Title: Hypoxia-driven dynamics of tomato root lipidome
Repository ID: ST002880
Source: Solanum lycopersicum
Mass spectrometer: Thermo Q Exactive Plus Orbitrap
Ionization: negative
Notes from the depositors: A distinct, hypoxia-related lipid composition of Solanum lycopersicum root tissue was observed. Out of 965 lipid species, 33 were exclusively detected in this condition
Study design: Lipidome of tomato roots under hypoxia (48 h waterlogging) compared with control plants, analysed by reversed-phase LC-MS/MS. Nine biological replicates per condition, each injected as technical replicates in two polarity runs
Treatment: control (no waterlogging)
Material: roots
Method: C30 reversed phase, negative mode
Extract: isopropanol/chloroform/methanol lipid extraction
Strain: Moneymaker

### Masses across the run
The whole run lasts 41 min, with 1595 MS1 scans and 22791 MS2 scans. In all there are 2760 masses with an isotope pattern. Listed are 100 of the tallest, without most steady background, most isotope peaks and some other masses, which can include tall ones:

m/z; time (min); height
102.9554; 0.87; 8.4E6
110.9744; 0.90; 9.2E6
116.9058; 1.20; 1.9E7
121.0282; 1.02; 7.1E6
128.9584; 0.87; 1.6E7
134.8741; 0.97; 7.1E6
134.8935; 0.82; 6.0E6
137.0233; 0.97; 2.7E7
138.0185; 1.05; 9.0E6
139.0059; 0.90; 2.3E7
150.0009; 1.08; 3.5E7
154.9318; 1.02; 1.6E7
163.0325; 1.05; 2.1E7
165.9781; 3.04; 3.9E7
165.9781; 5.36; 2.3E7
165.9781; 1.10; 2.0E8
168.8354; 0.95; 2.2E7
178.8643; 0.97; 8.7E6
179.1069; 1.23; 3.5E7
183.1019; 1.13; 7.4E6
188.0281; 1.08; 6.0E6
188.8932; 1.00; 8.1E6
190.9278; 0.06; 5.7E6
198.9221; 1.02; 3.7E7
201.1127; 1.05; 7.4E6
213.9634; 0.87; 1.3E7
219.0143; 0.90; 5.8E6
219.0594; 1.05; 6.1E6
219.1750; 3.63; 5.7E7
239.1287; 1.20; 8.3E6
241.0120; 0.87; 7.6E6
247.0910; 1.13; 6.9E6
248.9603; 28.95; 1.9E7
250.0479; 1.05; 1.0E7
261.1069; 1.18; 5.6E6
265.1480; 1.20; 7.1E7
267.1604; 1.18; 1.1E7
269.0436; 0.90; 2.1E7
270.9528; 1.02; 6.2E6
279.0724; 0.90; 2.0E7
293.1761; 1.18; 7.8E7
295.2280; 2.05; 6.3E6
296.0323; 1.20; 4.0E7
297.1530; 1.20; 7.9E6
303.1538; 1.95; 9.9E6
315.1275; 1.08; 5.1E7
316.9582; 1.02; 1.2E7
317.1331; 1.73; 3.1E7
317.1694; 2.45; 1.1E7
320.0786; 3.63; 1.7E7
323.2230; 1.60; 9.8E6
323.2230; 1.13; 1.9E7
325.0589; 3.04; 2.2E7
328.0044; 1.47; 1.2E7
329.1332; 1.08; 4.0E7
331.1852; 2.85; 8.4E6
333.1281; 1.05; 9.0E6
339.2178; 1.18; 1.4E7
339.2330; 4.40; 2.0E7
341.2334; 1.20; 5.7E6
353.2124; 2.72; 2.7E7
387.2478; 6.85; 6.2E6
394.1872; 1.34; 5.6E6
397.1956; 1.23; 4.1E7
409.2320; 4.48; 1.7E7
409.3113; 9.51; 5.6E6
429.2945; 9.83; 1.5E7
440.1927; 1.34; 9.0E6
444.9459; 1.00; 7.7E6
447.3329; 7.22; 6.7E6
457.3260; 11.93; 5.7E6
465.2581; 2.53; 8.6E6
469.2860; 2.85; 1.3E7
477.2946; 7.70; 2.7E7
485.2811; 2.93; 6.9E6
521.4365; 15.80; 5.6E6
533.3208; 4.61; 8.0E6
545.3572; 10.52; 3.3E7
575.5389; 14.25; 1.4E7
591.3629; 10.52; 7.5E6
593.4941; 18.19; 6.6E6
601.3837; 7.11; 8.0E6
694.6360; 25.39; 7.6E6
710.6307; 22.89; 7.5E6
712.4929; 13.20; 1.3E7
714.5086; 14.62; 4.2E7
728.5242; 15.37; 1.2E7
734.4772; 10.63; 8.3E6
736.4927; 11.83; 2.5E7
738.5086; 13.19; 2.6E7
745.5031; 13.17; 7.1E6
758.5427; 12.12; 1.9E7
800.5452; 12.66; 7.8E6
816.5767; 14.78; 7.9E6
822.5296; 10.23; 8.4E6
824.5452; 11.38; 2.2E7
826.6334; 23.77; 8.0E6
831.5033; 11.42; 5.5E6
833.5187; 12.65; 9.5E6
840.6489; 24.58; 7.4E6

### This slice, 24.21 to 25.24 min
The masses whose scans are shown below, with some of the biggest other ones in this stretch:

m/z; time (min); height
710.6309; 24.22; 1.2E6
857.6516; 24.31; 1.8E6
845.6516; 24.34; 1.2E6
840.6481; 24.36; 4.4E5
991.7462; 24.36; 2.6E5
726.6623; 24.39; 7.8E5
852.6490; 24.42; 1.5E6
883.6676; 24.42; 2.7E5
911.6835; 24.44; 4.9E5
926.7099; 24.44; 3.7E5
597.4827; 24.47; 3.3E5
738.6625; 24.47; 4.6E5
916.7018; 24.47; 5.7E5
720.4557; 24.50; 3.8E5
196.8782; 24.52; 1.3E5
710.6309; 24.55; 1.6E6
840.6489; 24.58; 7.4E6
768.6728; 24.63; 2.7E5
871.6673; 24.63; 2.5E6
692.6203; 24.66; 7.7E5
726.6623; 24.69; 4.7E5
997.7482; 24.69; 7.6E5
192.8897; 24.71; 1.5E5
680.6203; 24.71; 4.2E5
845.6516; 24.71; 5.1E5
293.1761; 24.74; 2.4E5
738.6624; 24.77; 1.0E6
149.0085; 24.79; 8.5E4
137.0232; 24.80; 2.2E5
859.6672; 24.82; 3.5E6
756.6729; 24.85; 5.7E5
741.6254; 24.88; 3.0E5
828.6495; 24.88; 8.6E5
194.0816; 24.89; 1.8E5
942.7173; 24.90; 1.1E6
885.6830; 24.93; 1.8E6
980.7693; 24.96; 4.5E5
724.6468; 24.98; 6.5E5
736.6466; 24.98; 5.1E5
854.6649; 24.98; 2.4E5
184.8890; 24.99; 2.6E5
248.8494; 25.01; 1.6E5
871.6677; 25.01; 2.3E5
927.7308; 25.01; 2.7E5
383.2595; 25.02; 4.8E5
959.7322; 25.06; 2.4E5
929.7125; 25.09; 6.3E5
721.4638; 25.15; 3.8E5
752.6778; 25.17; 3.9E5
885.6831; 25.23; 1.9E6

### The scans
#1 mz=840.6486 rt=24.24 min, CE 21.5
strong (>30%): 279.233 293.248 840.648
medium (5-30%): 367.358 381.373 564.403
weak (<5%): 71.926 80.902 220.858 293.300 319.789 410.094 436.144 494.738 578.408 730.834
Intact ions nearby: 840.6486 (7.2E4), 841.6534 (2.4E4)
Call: Ion C48H91NO8P-, likely [M-H]- of C48H92NO8P; structure open. Estimated probability 0.96. Likely class: Glycerophospholipids.
Annotated peaks: 840.648 precursor | 564.403 C29H59NO7P- | 381.373 C25H49O2- | 367.358 C24H47O2- | 293.248 C19H33O2- | 279.233 C18H31O2-

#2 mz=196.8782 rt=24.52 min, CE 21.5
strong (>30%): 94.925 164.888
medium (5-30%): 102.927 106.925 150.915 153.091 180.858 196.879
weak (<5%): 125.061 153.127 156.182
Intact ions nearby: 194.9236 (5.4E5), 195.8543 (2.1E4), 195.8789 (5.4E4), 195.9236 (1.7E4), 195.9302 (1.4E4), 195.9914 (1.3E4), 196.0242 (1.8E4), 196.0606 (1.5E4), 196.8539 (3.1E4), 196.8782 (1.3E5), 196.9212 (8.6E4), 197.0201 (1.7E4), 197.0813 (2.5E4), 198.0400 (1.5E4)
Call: Reads as inorganic or metal-containing ion. Estimated probability 0.80. The spectrum may be mixed.

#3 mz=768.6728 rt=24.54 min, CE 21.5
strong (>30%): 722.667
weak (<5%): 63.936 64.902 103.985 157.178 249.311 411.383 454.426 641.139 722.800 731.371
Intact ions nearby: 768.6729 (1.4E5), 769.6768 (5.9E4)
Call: The ion is C46H90NO7-. Estimated probability 1.00. Likely class: Sphingolipids.
Annotated peaks: 722.667 C45H88NO5- loss of CH2O2 | 411.383 C26H51O3-

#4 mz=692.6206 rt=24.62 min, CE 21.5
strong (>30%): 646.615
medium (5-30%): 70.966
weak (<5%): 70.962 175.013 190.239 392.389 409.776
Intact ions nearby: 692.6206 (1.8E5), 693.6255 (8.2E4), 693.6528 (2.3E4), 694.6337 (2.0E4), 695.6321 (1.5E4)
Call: The ion is C43H82NO5-. Estimated probability 0.99. Likely class: Sphingolipids.
Annotated peaks: 646.615 C42H80NO3- loss of CH2O2

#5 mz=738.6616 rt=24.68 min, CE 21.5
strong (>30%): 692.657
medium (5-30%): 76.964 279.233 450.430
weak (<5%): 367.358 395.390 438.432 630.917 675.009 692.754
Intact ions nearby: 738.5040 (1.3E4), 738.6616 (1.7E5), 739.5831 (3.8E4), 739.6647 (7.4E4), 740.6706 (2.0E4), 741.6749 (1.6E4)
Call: The ion is C45H88NO6-. Estimated probability 1.00. Likely class: Sphingolipids.
Annotated peaks: 692.657 C44H86NO4- loss of CH2O2 | 279.233 C18H31O2-

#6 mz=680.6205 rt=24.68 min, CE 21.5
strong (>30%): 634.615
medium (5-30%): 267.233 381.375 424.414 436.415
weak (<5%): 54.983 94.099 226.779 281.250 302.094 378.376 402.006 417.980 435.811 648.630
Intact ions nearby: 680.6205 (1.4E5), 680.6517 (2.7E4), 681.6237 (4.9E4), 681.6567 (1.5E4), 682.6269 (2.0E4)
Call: The ion is C42H82NO5-. Estimated probability 0.99.
Annotated peaks: 634.615 C41H80NO3- loss of CH2O2 | 436.415 C28H54NO2- | 267.233 C17H31O2-

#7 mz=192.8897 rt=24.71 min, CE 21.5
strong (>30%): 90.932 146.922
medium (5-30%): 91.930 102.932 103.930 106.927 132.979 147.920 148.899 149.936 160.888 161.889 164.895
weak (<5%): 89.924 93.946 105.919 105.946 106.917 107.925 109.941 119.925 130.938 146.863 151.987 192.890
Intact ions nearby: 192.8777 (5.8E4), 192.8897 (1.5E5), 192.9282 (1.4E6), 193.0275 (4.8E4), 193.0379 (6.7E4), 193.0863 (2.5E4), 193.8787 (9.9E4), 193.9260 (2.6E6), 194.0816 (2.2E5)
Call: Reads as inorganic or metal-containing ion. Estimated probability 0.80. The spectrum may be mixed.

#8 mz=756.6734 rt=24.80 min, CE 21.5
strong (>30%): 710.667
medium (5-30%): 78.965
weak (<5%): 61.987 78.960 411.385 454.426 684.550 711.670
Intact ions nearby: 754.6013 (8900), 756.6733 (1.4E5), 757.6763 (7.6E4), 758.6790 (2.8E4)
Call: The ion is C45H90NO7-. Estimated probability 0.99. Likely class: Sphingolipids.
Annotated peaks: 710.667 C44H88NO5- loss of CH2O2

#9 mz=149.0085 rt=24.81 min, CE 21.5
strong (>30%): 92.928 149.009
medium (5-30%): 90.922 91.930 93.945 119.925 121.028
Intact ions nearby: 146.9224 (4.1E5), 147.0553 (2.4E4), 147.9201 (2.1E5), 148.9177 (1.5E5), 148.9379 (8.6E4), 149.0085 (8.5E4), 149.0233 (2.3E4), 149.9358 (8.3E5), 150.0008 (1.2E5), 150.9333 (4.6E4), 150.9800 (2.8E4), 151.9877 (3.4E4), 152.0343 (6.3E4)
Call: Reads as inorganic or metal-containing ion. Estimated probability 0.80. The spectrum may be mixed.

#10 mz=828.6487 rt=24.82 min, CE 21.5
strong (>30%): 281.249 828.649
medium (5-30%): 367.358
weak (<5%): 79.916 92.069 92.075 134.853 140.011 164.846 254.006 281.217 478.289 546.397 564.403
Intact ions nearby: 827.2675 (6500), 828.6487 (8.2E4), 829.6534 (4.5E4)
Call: Level 3: PE 18:1_24:0 | C47H92NO8P | [M-H]-.
Annotated peaks: 828.649 precursor | 564.403 C29H59NO7P- | 367.358 C24H47O2- | 281.249 C18H33O2-

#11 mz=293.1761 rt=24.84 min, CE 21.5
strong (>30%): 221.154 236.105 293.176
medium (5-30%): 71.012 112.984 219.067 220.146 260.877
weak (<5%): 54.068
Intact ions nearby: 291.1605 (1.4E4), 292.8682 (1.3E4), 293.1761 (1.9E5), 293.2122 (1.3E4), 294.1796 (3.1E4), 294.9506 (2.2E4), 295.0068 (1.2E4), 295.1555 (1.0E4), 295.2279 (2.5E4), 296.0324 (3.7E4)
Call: Ion C17H25O4-, likely [M-H]- of C17H26O4; structure open. Estimated probability 0.99.
Chance of each structure for C17H26O4 [M-H]-: CC(C)(C)C1=CC(O)(CCC(=O)O)C=C(C(C)(C)C)C1=O (0.37) | CCOC(=O)C1=CC(O)(C(C)(C)C)C(=O)C(C(C)(C)C)=C1 (0.04) | (3,5-ditert-butyl-4-hydroxyphenyl) 3-hydroxypropanoate, CC(C)(C)c1cc(OC(=O)CCO)cc(C(C)(C)C)c1O (0.04) | none of these (0.55)
Annotated peaks: 293.176 precursor | 236.105 C13H16O4-• | 221.154 C14H21O2- loss of C3H4O2

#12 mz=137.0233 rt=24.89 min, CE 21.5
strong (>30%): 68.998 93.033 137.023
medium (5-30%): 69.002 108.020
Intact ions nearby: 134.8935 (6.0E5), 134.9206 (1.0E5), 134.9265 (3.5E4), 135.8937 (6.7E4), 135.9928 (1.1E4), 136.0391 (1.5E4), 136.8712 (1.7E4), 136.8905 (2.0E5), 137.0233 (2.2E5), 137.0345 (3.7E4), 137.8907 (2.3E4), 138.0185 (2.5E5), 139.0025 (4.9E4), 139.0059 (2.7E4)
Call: Reads as inorganic or metal-containing ion. This scan alone may not settle the call. Estimated probability 0.78. The spectrum may be mixed.

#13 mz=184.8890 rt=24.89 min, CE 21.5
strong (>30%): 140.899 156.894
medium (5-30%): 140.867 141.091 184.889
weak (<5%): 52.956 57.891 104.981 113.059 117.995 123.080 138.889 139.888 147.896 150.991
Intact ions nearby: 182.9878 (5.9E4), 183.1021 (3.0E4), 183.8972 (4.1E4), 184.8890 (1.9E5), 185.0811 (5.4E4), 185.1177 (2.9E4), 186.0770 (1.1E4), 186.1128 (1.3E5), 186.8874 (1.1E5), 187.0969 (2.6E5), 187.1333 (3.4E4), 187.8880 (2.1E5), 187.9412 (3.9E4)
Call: Mass differences fit CO to 156.894, CO2 to 140.899. No formula scored well. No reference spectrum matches.

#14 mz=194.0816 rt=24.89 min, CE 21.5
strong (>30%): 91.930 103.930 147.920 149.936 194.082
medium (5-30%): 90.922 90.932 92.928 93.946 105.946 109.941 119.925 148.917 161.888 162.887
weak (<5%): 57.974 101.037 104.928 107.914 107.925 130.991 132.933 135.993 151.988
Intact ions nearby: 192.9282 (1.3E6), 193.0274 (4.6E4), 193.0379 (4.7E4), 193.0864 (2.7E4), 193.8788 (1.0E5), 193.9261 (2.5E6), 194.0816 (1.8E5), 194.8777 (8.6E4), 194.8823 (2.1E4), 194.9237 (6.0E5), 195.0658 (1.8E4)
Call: Reads as inorganic or metal-containing ion. Estimated probability 0.80. The spectrum may be mixed.

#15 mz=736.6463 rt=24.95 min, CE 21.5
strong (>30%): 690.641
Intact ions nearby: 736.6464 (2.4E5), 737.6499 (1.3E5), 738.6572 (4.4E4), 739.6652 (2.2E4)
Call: Tentative composition C45H86NO6-. This scan alone may not settle the call. Estimated probability 0.84.
Annotated peaks: 690.641 C44H84NO4- loss of CH2O2

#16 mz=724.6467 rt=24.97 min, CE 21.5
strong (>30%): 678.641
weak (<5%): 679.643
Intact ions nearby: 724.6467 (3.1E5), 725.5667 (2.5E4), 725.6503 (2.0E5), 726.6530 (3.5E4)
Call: The ion is C44H86NO6-. Estimated probability 0.99. Likely class: Sphingolipids.
Annotated peaks: 678.641 C43H84NO4- loss of CH2O2

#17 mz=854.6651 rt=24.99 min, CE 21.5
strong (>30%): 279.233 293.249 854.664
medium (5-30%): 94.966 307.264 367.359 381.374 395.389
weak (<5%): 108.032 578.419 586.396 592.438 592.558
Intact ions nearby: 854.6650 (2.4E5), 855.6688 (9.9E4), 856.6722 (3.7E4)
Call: [M-H]- of PE 44:2, C49H94NO8P. Estimated probability 0.93.
Annotated peaks: 854.664 precursor | 578.419 C30H61NO7P- | 395.389 C26H51O2- | 381.374 C25H49O2- | 307.264 C20H35O2- | 293.249 C19H33O2- | 279.233 C18H31O2-

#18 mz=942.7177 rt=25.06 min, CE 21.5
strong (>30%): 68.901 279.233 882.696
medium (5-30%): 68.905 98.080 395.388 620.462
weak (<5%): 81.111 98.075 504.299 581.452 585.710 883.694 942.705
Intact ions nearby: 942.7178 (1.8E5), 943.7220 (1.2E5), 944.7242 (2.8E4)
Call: phosphatidylcholine; PC 18:2_26:0; C52H100NO8P; [M+HCOO]-.
Annotated peaks: 882.696 C51H97NO8P- loss of C2H4O2 | 395.388 C26H51O2- | 279.233 C18H31O2-

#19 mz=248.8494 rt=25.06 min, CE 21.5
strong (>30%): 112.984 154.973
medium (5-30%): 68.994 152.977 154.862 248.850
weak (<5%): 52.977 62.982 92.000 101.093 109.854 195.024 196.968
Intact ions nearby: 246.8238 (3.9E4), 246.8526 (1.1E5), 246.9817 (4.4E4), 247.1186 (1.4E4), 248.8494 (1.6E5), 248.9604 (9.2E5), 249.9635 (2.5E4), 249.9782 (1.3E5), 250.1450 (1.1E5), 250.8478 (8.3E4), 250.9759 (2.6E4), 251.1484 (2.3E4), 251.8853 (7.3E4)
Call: Reads as inorganic or metal-containing ion. Estimated probability 0.80. The spectrum may be mixed.

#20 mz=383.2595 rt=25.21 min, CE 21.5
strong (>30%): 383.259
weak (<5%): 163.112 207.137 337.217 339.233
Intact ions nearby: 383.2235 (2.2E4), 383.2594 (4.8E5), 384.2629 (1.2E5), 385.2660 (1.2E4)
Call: Ion C25H35O3-, likely [M-H]- of C25H36O3; structure open. Estimated probability 1.00. Likely class: Benzene and substituted derivatives.
Annotated peaks: 383.259 precursor | 339.233 C23H31O2- loss of C2H4O | 337.217 C23H29O2- loss of C2H6O | 163.112 C11H15O-

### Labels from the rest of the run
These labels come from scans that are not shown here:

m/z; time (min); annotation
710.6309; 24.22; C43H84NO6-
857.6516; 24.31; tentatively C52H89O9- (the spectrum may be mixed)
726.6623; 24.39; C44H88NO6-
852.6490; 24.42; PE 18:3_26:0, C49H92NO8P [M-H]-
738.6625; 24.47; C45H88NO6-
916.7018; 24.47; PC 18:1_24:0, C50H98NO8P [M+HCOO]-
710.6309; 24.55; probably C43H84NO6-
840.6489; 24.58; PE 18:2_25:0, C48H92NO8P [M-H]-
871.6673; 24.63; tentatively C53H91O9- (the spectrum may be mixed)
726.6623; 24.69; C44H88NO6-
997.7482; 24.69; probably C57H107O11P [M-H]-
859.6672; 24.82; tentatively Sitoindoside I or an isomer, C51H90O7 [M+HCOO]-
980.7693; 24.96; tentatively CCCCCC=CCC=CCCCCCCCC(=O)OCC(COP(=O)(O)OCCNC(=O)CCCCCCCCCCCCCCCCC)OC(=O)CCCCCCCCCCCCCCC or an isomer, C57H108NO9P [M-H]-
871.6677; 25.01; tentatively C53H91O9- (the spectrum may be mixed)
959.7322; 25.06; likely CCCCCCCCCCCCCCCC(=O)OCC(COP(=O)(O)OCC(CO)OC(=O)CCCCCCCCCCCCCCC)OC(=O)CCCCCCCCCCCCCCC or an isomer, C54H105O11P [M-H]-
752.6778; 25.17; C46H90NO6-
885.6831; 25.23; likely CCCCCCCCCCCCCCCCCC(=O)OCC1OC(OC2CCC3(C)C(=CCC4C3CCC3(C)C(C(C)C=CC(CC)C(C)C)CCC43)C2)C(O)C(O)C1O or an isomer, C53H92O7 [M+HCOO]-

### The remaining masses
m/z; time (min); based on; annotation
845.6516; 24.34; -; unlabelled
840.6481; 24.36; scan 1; probably C48H92NO8P [M-H]-
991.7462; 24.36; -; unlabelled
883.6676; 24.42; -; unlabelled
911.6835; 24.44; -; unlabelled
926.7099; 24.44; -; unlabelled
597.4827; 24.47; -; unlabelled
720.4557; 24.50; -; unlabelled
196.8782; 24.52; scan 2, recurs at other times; probably an inorganic or metal-containing ion (perhaps background, or a peak's tail)
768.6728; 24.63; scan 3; C46H90NO7-
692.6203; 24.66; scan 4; C43H82NO5-
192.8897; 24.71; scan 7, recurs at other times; probably an inorganic or metal-containing ion (perhaps background, or a peak's tail)
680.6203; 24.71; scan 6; C42H82NO5-
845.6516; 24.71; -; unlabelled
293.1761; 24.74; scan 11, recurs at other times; probably C17H26O4 [M-H]- (perhaps background, or a peak's tail)
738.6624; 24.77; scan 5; C45H88NO6-
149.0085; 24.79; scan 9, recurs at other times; probably an inorganic or metal-containing ion (perhaps background, or a peak's tail)
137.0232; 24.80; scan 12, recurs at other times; probably an inorganic or metal-containing ion (perhaps background, or a peak's tail)
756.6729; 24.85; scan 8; C45H90NO7-
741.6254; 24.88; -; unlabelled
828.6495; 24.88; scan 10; PE 18:1_24:0, C47H92NO8P [M-H]-
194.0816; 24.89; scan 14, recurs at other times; probably an inorganic or metal-containing ion (perhaps background, or a peak's tail)
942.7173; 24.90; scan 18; PC 18:2_26:0, C52H100NO8P [M+HCOO]-
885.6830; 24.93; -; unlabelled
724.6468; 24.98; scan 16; C44H86NO6-
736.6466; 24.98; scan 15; tentatively C45H86NO6-
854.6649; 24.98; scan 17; PE 44:2, C49H94NO8P [M-H]-
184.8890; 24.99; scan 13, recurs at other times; unlabelled (perhaps background, or a peak's tail)
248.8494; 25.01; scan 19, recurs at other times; probably an inorganic or metal-containing ion (perhaps background, or a peak's tail)
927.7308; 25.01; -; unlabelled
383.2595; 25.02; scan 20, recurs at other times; probably C25H36O3 [M-H]- (perhaps background, or a peak's tail)
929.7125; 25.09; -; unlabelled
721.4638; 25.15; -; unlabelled